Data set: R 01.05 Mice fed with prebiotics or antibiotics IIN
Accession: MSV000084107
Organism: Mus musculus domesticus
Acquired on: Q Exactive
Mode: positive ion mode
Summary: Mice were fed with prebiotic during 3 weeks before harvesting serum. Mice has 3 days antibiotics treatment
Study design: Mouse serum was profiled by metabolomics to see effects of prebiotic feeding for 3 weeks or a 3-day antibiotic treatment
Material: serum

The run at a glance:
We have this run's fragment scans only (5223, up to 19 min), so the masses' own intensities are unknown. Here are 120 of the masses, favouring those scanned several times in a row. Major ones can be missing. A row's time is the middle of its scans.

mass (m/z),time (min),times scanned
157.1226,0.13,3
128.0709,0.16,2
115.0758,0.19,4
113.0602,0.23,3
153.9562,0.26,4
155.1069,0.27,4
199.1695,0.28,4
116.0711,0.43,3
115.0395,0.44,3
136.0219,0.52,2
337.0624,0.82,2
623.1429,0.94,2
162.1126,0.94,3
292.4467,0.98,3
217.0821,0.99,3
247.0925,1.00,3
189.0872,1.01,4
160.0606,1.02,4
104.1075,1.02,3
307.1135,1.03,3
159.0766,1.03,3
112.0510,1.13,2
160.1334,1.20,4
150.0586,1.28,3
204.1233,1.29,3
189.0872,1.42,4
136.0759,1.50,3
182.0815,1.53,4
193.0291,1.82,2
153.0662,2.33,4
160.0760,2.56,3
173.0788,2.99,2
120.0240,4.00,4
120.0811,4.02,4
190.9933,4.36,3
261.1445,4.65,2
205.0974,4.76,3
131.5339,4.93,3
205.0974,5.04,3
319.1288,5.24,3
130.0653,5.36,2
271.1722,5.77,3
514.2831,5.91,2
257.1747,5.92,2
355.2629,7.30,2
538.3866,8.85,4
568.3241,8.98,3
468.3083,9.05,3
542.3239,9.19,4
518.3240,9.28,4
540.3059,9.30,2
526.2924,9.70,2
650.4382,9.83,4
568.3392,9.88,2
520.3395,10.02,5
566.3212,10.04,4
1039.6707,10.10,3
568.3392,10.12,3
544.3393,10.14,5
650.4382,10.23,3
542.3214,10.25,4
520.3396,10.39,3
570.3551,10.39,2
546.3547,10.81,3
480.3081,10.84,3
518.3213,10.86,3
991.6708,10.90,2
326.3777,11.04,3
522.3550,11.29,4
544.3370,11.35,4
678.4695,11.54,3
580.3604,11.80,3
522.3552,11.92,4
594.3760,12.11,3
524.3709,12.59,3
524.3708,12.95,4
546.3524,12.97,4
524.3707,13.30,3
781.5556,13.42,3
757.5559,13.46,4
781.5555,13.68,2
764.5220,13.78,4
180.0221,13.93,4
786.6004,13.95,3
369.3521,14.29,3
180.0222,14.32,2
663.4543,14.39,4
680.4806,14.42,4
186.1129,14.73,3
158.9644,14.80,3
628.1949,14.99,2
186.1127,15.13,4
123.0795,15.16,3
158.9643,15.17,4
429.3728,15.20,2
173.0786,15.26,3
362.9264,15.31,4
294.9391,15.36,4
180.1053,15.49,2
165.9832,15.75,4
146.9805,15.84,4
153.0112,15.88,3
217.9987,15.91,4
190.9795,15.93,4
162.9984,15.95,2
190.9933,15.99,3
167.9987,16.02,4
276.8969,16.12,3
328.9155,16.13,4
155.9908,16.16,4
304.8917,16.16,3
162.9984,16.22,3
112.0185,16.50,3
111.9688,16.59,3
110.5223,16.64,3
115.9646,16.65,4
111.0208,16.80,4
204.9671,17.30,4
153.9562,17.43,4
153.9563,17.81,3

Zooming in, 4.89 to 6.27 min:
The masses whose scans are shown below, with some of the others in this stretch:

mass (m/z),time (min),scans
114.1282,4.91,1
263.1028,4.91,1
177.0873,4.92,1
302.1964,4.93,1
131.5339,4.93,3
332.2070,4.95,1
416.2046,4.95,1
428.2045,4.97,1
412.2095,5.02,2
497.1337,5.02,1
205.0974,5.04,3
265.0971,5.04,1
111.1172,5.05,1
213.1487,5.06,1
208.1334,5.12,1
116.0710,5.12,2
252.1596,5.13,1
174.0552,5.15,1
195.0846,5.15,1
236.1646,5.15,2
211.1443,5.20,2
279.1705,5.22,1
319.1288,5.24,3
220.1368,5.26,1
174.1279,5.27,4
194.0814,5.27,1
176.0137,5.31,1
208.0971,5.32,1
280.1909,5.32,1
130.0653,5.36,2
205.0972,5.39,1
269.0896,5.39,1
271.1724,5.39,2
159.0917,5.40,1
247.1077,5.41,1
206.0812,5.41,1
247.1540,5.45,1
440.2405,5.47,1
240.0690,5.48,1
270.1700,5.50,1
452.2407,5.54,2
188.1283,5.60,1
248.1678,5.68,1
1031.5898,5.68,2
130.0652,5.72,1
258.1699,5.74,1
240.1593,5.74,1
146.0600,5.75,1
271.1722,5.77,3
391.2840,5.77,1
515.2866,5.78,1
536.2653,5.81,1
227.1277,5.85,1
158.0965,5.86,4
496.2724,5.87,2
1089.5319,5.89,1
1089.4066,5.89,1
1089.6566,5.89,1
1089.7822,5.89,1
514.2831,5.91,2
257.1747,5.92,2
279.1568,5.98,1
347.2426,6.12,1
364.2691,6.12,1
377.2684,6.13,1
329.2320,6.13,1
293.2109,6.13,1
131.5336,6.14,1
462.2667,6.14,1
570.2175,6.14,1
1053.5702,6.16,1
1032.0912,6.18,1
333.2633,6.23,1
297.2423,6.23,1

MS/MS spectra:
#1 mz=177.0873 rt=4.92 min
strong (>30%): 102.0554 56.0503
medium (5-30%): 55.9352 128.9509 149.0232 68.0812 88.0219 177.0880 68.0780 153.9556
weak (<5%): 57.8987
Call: Tentatively Ethylenediaminediacetic acid, O=C(O)CNCCNCC(=O)O (C6H12N2O4, [M+H]+). Likely class: Carboxylic acids and derivatives. This scan alone may not settle the call.
Peaks: m/z 177.0880 C6H13N2O4+ (precursor); m/z 102.0554 C4H8NO2+ loss of C2H5NO2; m/z 56.0503 C3H6N+
Possible structures for C6H12N2O4 [M+H]+ (probability): Ethylenediaminediacetic acid, O=C(O)CNCCNCC(=O)O, p=0.61; 2-[2-aminoethyl(carboxymethyl)amino]acetic acid, NCCN(CC(=O)O)CC(=O)O, p=0.09; none of these, p=0.30

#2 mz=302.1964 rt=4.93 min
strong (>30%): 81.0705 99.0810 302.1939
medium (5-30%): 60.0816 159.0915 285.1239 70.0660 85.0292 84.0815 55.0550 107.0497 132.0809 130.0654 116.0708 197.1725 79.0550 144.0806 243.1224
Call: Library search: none. Tentative formulas, best first: C15H28NO5+, score 0.76. Top candidate: [M+H]+ of C15H27NO5. Under C15H28NO5+: peaks explained: 144.0806 C10H10N+, 132.0809 C9H10N+, 130.0654 C9H8N+, 116.0708 C5H10NO2+, 107.0497 C7H7O+, 99.0810 C6H11O+, 85.0292 C4H5O2+, 84.0815 C5H10N+, 81.0705 C6H9+, 79.0550 C6H7+, 70.0660 C4H8N+, 60.0816 C3H10N+, 55.0550 C4H7+.

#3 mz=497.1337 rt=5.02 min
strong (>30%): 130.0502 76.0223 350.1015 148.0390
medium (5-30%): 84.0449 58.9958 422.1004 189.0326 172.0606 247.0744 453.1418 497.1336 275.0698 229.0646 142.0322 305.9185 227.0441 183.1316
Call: Ion C20H25N4O9S+, likely [M+H]+ of C20H24N4O9S; structure open. Likely class: Carboxylic acids and derivatives.
Peaks: m/z 497.1336 C20H25N4O9S+ (precursor); m/z 275.0698 C10H15N2O5S+; m/z 247.0744 C15H9N3O+•; m/z 172.0606 C7H10NO4+; m/z 148.0390 C8H6NO2+; m/z 142.0322 C6H8NOS+; m/z 130.0502 C5H8NO3+; m/z 84.0449 C4H6NO+; m/z 76.0223 C2H6NS+; m/z 58.9958 C2H3S+

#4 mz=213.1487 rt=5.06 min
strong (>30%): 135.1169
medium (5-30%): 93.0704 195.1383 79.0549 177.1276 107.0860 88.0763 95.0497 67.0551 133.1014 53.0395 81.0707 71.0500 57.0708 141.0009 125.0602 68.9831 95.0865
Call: Tentatively Dihydrojasmonic Acid, CCCCCC1C(=O)CCC1CC(=O)O (C12H20O3, [M+H]+).
Peaks: m/z 195.1383 C12H19O2+ loss of H2O; m/z 177.1276 C12H17O+ loss of 2 H2O; m/z 135.1169 C10H15+ loss of C2H6O3; m/z 133.1014 C10H13+; m/z 125.0602 C7H9O2+ loss of C5H12O; m/z 107.0860 C8H11+; m/z 95.0865 C7H11+; m/z 95.0497 C6H7O+; m/z 93.0704 C7H9+; m/z 81.0707 C6H9+; m/z 79.0549 C6H7+; m/z 71.0500 C4H7O+; m/z 67.0551 C5H7+; m/z 57.0708 C4H9+; m/z 53.0395 C4H5+
Possible structures for C12H20O3 [M+H]+ (probability): Dihydrojasmonic Acid, CCCCCC1C(=O)CCC1CC(=O)O, p=0.57; CCC=CCC1CCC(O)C1CC(=O)O, p=0.03; none of these, p=0.40

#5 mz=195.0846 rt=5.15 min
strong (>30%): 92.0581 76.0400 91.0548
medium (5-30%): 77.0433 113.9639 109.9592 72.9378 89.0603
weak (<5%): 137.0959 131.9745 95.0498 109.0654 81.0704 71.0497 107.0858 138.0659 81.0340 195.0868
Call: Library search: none. No formula scored well.

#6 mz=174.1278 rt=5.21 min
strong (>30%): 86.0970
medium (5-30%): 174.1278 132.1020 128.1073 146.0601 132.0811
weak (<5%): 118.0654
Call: Ion formula C12H16N+; adduct and structure open. This scan alone may not settle the call.
Peaks: m/z 174.1278 C12H16N+ (precursor); m/z 132.0811 C9H10N+ loss of C3H6; m/z 118.0654 C8H8N+ loss of C4H8; m/z 86.0970 C5H12N+ loss of C7H4
Possible structures for C12H15N [M+H]+ (probability): 2,2,4-Trimethyl-1,2-dihydroquinoline, CC1=CC(C)(C)Nc2ccccc21, p=0.17; none of these, p=0.83

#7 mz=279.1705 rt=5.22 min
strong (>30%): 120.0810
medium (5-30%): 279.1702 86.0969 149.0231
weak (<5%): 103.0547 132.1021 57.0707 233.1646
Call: [M+H]+ of C15H22N2O3; a weak lead is H-Phe-Leu-OH, CC(C)CC(NC(=O)C(N)Cc1ccccc1)C(=O)O or something close to it. Likely class: Carboxylic acids and derivatives.
Peaks: m/z 279.1702 C15H23N2O3+ (precursor); m/z 149.0231 C8H5O3+; m/z 120.0810 C8H10N+; m/z 86.0969 C5H12N+

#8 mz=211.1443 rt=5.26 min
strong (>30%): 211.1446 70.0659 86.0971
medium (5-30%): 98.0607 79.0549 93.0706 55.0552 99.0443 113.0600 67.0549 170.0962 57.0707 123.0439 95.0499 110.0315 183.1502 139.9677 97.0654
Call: [M+H]+ of C11H18N2O2; a weak lead is Cyclo(proline-leucine), CC(C)CC1NC(=O)C2CCCN2C1=O or something close to it. Likely class: Carboxylic acids and derivatives.
Peaks: m/z 211.1446 C11H19N2O2+ (precursor); m/z 183.1502 C10H19N2O+ loss of CO; m/z 123.0439 C7H7O2+ loss of C4H12N2; m/z 113.0600 C6H9O2+ loss of C5H10N2; m/z 99.0443 C5H7O2+; m/z 98.0607 C5H8NO+; m/z 97.0654 C6H9O+; m/z 95.0499 C6H7O+; m/z 93.0706 C7H9+; m/z 86.0971 C5H12N+; m/z 79.0549 C6H7+; m/z 70.0659 C4H8N+; m/z 67.0549 C5H7+; m/z 57.0707 C4H9+; m/z 55.0552 C4H7+
Possible structures for C11H18N2O2 [M+H]+ (probability): Cyclo(proline-leucine), CC(C)CC1NC(=O)C2CCCN2C1=O, p=0.44; none of these, p=0.56

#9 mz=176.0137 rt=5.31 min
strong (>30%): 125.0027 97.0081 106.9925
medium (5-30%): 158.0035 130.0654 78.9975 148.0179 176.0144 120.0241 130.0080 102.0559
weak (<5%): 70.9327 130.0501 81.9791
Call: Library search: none. No formula scored well. Neutral losses: H2O to 158.0035.

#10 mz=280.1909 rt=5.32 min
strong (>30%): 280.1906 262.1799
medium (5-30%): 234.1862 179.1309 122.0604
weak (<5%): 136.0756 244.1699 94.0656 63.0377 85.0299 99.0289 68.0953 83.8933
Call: Ion C16H26NO3+, likely [M+H]+ of C16H25NO3; structure open.

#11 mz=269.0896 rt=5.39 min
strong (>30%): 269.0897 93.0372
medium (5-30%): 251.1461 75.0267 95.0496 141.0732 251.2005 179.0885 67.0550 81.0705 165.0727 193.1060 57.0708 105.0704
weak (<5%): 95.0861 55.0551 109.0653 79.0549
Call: Ion formula C13H14N2NaO3+; adduct and structure open. Another ion of the same compound would help confirm this.

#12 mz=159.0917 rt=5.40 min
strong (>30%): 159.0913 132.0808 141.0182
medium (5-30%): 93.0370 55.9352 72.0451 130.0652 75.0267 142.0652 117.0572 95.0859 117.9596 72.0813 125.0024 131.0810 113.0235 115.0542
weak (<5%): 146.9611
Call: Ion formula C10H11N2+; adduct and structure open. This scan alone may not settle the call.

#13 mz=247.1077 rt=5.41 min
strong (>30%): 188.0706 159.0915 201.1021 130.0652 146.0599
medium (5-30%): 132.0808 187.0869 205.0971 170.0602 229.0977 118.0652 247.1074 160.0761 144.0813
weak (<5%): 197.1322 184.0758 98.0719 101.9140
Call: [M+H]+, C13H14N2O3, CC(=O)NC(Cc1c[nH]c2ccccc12)C(=O)O, N-Acetyltryptophan [level 2].
Peaks: m/z 247.1074 C13H15N2O3+ (precursor); m/z 229.0977 C13H13N2O2+ loss of H2O; m/z 205.0971 C11H13N2O2+ loss of C2H2O; m/z 201.1021 C12H13N2O+ loss of CH2O2; m/z 188.0706 C11H10NO2+ (*C(Cc1c[nH]c2ccccc12)C(=O)O); m/z 187.0869 C11H11N2O+ loss of C2H4O2; m/z 184.0758 C12H10NO+ loss of CH5NO2; m/z 170.0602 C11H8NO+ loss of C2H7NO2; m/z 160.0761 C10H10NO+ loss of C3H5NO2; m/z 159.0915 C10H11N2+ tryptophan immonium; m/z 146.0599 C9H8NO+; m/z 144.0813 C10H10N+; m/z 132.0808 C9H10N+ (*Cc1c[nH]c2ccccc12); m/z 130.0652 C9H8N+ indolylmethyl (quinolinium); m/z 118.0652 C8H8N+ (*c1c[nH]c2ccccc12)

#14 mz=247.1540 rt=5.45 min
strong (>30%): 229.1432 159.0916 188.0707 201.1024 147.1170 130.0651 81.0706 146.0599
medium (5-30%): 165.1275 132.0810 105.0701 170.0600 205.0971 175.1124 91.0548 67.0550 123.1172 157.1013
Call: Tentative composition C12H23O5+. Much of the strong signal is not assigned to this ion.

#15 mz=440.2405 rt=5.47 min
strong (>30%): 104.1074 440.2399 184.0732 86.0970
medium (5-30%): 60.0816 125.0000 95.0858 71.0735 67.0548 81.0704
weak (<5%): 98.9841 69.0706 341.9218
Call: Tentatively the lipid PC 11:0 (C19H38NO8P, [M+H]+).
Peaks: m/z 440.2399 C19H39NO8P+ (precursor); m/z 184.0732 C5H15NO4P+; m/z 125.0000 C2H6O4P+; m/z 104.1074 C5H14NO+; m/z 98.9841 H4O4P+; m/z 95.0858 C7H11+; m/z 86.0970 C5H12N+; m/z 81.0704 C6H9+; m/z 69.0706 C5H9+; m/z 67.0548 C5H7+; m/z 60.0816 C3H10N+

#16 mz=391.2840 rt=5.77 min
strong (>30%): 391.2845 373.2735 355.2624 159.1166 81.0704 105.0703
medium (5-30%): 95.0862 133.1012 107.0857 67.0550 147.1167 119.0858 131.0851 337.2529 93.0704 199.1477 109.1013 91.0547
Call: Ion C24H39O4+, likely [M+H]+ of C24H38O4; structure open.
Peaks: m/z 391.2845 C24H39O4+ (precursor); m/z 373.2735 C24H37O3+ loss of H2O; m/z 337.2529 C24H33O+ loss of 3 H2O; m/z 159.1166 C12H15+; m/z 147.1167 C11H15+; m/z 133.1012 C10H13+; m/z 131.0851 C10H11+; m/z 119.0858 C9H11+; m/z 109.1013 C8H13+; m/z 107.0857 C8H11+; m/z 105.0703 C8H9+; m/z 95.0862 C7H11+; m/z 93.0704 C7H9+; m/z 91.0547 C7H7+; m/z 81.0704 C6H9+; m/z 67.0550 C5H7+
Possible structures for C24H38O4 [M+H]+ (probability): CC(CCC(=O)O)C1CCC2C3CC(=O)C4CC(O)CCC4(C)C3CCC12C, p=0.09; 3beta,7beta-Dihydroxychol-5-en-24-oic Acid, CC(CCC(=O)O)C1CCC2C3C(O)C=C4CC(O)CCC4(C)C3CCC12C, p=0.05; none of these, p=0.86

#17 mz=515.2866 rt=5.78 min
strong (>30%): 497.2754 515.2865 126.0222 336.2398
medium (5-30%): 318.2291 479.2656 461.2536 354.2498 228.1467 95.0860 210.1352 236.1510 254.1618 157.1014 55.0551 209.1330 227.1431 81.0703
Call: Ion formula C26H44NO7S+; adduct and structure open. What was isolated is the M+1 isotope of that ion.

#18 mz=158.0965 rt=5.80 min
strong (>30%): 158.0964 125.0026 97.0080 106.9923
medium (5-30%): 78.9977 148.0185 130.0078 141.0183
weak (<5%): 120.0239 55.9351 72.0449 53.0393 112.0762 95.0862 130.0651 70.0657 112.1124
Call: Tentative composition C11H12N+. Possibly formed in the source. Much of the strong signal is not assigned to this ion.

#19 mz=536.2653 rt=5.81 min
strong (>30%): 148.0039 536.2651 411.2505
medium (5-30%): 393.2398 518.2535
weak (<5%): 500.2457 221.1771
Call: Likely CC(CCC(=O)NCCS(=O)(=O)O)C1CCC2C3C(O)CC4CC(=O)CCC4(C)C3CC(O)C12C or a close isomer (C26H43NO7S, [M+Na]+).
Peaks: m/z 536.2651 C26H43NNaO7S+ (precursor); m/z 411.2505 C24H36NaO4+
Possible structures for C26H43NO7S [M+Na]+ (probability): CC(CCC(=O)NCCS(=O)(=O)O)C1CCC2C3C(O)CC4CC(=O)CCC4(C)C3CC(O)C12C, p=0.29; none of these, p=0.71

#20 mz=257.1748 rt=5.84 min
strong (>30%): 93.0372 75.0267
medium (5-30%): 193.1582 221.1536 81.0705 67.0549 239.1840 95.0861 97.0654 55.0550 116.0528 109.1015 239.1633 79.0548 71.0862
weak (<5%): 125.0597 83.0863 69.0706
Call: Tentative composition C14H25O4+. The call may need more than this one scan. Much of the strong signal is not assigned to this ion.

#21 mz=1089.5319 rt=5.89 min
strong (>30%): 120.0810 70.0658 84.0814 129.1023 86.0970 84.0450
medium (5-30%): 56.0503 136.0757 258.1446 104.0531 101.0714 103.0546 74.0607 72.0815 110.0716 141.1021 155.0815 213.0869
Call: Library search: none. No formula scored well.

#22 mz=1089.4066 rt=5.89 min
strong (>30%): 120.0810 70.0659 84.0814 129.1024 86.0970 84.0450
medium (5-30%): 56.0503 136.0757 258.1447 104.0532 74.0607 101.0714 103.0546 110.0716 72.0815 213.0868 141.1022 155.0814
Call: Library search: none. No formula scored well.

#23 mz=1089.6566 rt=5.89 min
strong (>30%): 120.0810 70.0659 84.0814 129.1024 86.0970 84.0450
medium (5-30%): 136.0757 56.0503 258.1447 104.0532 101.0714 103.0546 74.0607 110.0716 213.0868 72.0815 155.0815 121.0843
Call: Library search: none. No formula scored well.

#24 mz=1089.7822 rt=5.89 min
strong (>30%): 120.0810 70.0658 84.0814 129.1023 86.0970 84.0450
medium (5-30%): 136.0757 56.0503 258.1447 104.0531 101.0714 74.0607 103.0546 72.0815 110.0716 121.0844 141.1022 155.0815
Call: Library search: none. No formula scored well.

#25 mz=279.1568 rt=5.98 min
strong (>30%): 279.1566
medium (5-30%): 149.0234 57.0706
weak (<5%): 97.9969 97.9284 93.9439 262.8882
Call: Tentative composition C14H24NaO4+.

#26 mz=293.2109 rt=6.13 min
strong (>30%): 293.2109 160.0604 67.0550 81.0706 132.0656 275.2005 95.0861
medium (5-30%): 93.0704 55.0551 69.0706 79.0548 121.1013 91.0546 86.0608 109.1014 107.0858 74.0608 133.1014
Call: Ion formula C18H29O3+; adduct and structure open. Another ion of the same compound would help confirm this.
Peaks: m/z 293.2109 C18H29O3+ (precursor); m/z 275.2005 C18H27O2+ loss of H2O; m/z 133.1014 C10H13+; m/z 121.1013 C9H13+; m/z 109.1014 C8H13+; m/z 107.0858 C8H11+; m/z 95.0861 C7H11+; m/z 93.0704 C7H9+; m/z 91.0546 C7H7+; m/z 81.0706 C6H9+; m/z 79.0548 C6H7+; m/z 69.0706 C5H9+; m/z 67.0550 C5H7+; m/z 55.0551 C4H7+

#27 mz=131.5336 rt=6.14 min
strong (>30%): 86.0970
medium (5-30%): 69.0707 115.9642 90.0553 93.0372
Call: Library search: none. No formula scored well.

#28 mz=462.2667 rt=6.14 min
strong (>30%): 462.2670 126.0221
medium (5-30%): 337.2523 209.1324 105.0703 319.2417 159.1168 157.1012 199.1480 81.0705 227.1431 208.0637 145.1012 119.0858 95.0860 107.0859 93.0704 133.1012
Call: Tentative composition C26H40NO4S+.
Peaks: m/z 462.2670 C26H40NO4S+ (precursor); m/z 319.2417 C24H31+; m/z 227.1431 C16H19O+; m/z 209.1324 C16H17+; m/z 208.0637 C7H14NO4S+; m/z 199.1480 C15H19+; m/z 159.1168 C12H15+; m/z 157.1012 C12H13+; m/z 145.1012 C11H13+; m/z 133.1012 C10H13+; m/z 126.0221 C2H8NO3S+; m/z 119.0858 C9H11+; m/z 107.0859 C8H11+; m/z 105.0703 C8H9+; m/z 95.0860 C7H11+; m/z 93.0704 C7H9+; m/z 81.0705 C6H9+

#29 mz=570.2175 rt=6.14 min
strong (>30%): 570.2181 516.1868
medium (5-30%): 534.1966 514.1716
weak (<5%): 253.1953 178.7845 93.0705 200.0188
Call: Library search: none. Tentative formulas, best first: C26H36NO13+, score 0.77. Under C26H36NO13+: peaks explained: 534.1966 C26H32NO11+, 516.1868 C26H30NO10+, 253.1953 C19H25+, 200.0188 C7H6NO6+, 93.0705 C7H9+. Neutral losses: 3 H2O to 516.1868.

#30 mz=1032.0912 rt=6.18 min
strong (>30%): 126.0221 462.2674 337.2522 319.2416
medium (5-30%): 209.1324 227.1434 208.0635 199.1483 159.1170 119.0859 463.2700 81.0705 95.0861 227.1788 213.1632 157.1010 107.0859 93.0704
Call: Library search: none. No formula scored well.

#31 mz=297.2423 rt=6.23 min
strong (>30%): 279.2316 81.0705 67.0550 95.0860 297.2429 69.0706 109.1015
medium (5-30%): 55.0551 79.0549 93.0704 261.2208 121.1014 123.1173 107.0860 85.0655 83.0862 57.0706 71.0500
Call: Ion formula C18H33O3+; adduct and structure open.
Peaks: m/z 297.2429 C18H33O3+ (precursor); m/z 123.1173 C9H15+; m/z 121.1014 C9H13+; m/z 109.1015 C8H13+; m/z 107.0860 C8H11+; m/z 95.0860 C7H11+; m/z 93.0704 C7H9+; m/z 85.0655 C5H9O+; m/z 83.0862 C6H11+; m/z 81.0705 C6H9+; m/z 79.0549 C6H7+; m/z 71.0500 C4H7O+; m/z 69.0706 C5H9+; m/z 67.0550 C5H7+; m/z 57.0706 C4H9+; m/z 55.0551 C4H7+

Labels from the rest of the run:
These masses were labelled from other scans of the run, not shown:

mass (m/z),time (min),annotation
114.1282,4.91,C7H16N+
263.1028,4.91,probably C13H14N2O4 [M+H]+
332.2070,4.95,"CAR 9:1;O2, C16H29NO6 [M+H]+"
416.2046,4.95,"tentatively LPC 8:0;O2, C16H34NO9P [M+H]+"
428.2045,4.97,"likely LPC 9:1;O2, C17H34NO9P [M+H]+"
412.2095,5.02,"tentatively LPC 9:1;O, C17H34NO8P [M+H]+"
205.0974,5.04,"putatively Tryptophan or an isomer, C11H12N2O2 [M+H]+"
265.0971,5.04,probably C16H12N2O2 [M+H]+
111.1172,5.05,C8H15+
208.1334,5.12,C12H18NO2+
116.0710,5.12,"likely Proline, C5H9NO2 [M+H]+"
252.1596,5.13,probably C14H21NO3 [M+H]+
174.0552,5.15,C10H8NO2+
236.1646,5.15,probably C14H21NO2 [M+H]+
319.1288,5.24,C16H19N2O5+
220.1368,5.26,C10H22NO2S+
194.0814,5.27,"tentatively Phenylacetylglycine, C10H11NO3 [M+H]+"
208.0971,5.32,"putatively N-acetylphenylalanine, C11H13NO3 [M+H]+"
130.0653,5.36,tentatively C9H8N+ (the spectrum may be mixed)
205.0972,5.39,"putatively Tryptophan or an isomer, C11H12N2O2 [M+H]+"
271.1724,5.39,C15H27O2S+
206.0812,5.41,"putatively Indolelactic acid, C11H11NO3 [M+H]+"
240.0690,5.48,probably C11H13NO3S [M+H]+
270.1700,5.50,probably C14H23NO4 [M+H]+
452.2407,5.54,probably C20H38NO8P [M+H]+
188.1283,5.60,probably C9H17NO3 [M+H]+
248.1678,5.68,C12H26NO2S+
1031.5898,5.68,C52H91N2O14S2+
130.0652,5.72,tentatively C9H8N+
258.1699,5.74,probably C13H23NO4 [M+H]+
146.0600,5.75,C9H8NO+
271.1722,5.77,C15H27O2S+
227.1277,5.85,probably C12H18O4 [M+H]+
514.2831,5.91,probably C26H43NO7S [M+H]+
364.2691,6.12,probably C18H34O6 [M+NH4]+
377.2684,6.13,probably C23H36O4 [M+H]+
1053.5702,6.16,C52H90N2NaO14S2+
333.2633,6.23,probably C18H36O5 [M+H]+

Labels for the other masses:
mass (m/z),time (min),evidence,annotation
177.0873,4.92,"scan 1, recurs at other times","tentatively Ethylenediaminediacetic acid, C6H12N2O4 [M+H]+ (perhaps background, or a peak's tail)"
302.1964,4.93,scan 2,unlabelled
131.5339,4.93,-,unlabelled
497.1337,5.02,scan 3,probably C20H24N4O9S [M+H]+
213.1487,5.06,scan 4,"tentatively Dihydrojasmonic Acid, C12H20O3 [M+H]+"
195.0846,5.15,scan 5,unlabelled
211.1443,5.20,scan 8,"tentatively Cyclo(proline-leucine) or an isomer, C11H18N2O2 [M+H]+"
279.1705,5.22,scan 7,"tentatively H-Phe-Leu-OH or an isomer, C15H22N2O3 [M+H]+"
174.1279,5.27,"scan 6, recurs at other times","probably C12H16N+ (perhaps background, or a peak's tail)"
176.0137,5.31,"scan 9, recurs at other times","unlabelled (perhaps background, or a peak's tail)"
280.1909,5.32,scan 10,probably C16H25NO3 [M+H]+
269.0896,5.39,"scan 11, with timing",probably [M+Na]+ of the molecule that gives 247.1077 (putatively N-Acetyltryptophan)
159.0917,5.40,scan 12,probably C10H11N2+
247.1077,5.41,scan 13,"putatively N-Acetyltryptophan, C13H14N2O3 [M+H]+"
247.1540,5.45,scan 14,tentatively C12H23O5+ (the spectrum may be mixed)
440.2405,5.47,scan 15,"tentatively PC 11:0, C19H38NO8P [M+H]+"
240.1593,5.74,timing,probably [M+H-H2O]+ of the molecule that gives 258.1699 (C13H23NO4)
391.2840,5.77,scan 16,probably C24H38O4 [M+H]+
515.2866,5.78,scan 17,perhaps an isotope peak of C26H44NO7S+
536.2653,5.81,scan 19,"likely CC(CCC(=O)NCCS(=O)(=O)O)C1CCC2C3C(O)CC4CC(=O)CCC4(C)C3CC(O)C12C or an isomer, C26H43NO7S [M+Na]+"
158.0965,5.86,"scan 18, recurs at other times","tentatively C11H12N+ (the spectrum may be mixed) (perhaps background, or a peak's tail)"
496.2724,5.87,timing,probably [M+H-H2O]+ of the molecule that gives 514.2831 (C26H43NO7S)
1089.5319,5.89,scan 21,unlabelled
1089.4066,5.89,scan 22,unlabelled
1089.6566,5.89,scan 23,unlabelled
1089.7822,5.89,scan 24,unlabelled
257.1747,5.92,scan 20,tentatively C14H25O4+ (the spectrum may be mixed)
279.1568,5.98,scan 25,tentatively C14H24NaO4+
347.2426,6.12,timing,probably [M+H]+ of the molecule that gives 364.2691 (C18H34O6)
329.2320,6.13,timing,probably [M+H-H2O]+ of the molecule that gives 364.2691 (C18H34O6)
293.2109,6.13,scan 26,probably C18H29O3+
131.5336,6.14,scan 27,unlabelled
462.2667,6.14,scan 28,tentatively C26H40NO4S+
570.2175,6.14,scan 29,unlabelled
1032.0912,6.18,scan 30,unlabelled
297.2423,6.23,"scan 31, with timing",probably [M+H-2H2O]+ of the molecule that gives 333.2633 (C18H36O5)

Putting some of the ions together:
- At 5.41 min, 2 masses probably come from one molecule, putatively N-Acetyltryptophan (C13H14N2O3): 247.1077 [M+H]+ and 269.0896 [M+Na]+.
- At 5.74 min, 2 masses probably come from one molecule, C13H23NO4: 258.1699 [M+H]+ and 240.1593 [M+H-H2O]+.
- At 5.91 min, 2 masses probably come from one molecule, C26H43NO7S: 514.2831 [M+H]+ and 496.2724 [M+H-H2O]+.
- At 6.12 min, 3 masses probably come from one molecule, C18H34O6: 364.2691 [M+NH4]+, 347.2426 [M+H]+ and 329.2320 [M+H-H2O]+.
- At 6.23 min, 2 masses probably come from one molecule, C18H36O5: 333.2633 [M+H]+ and 297.2423 [M+H-2H2O]+.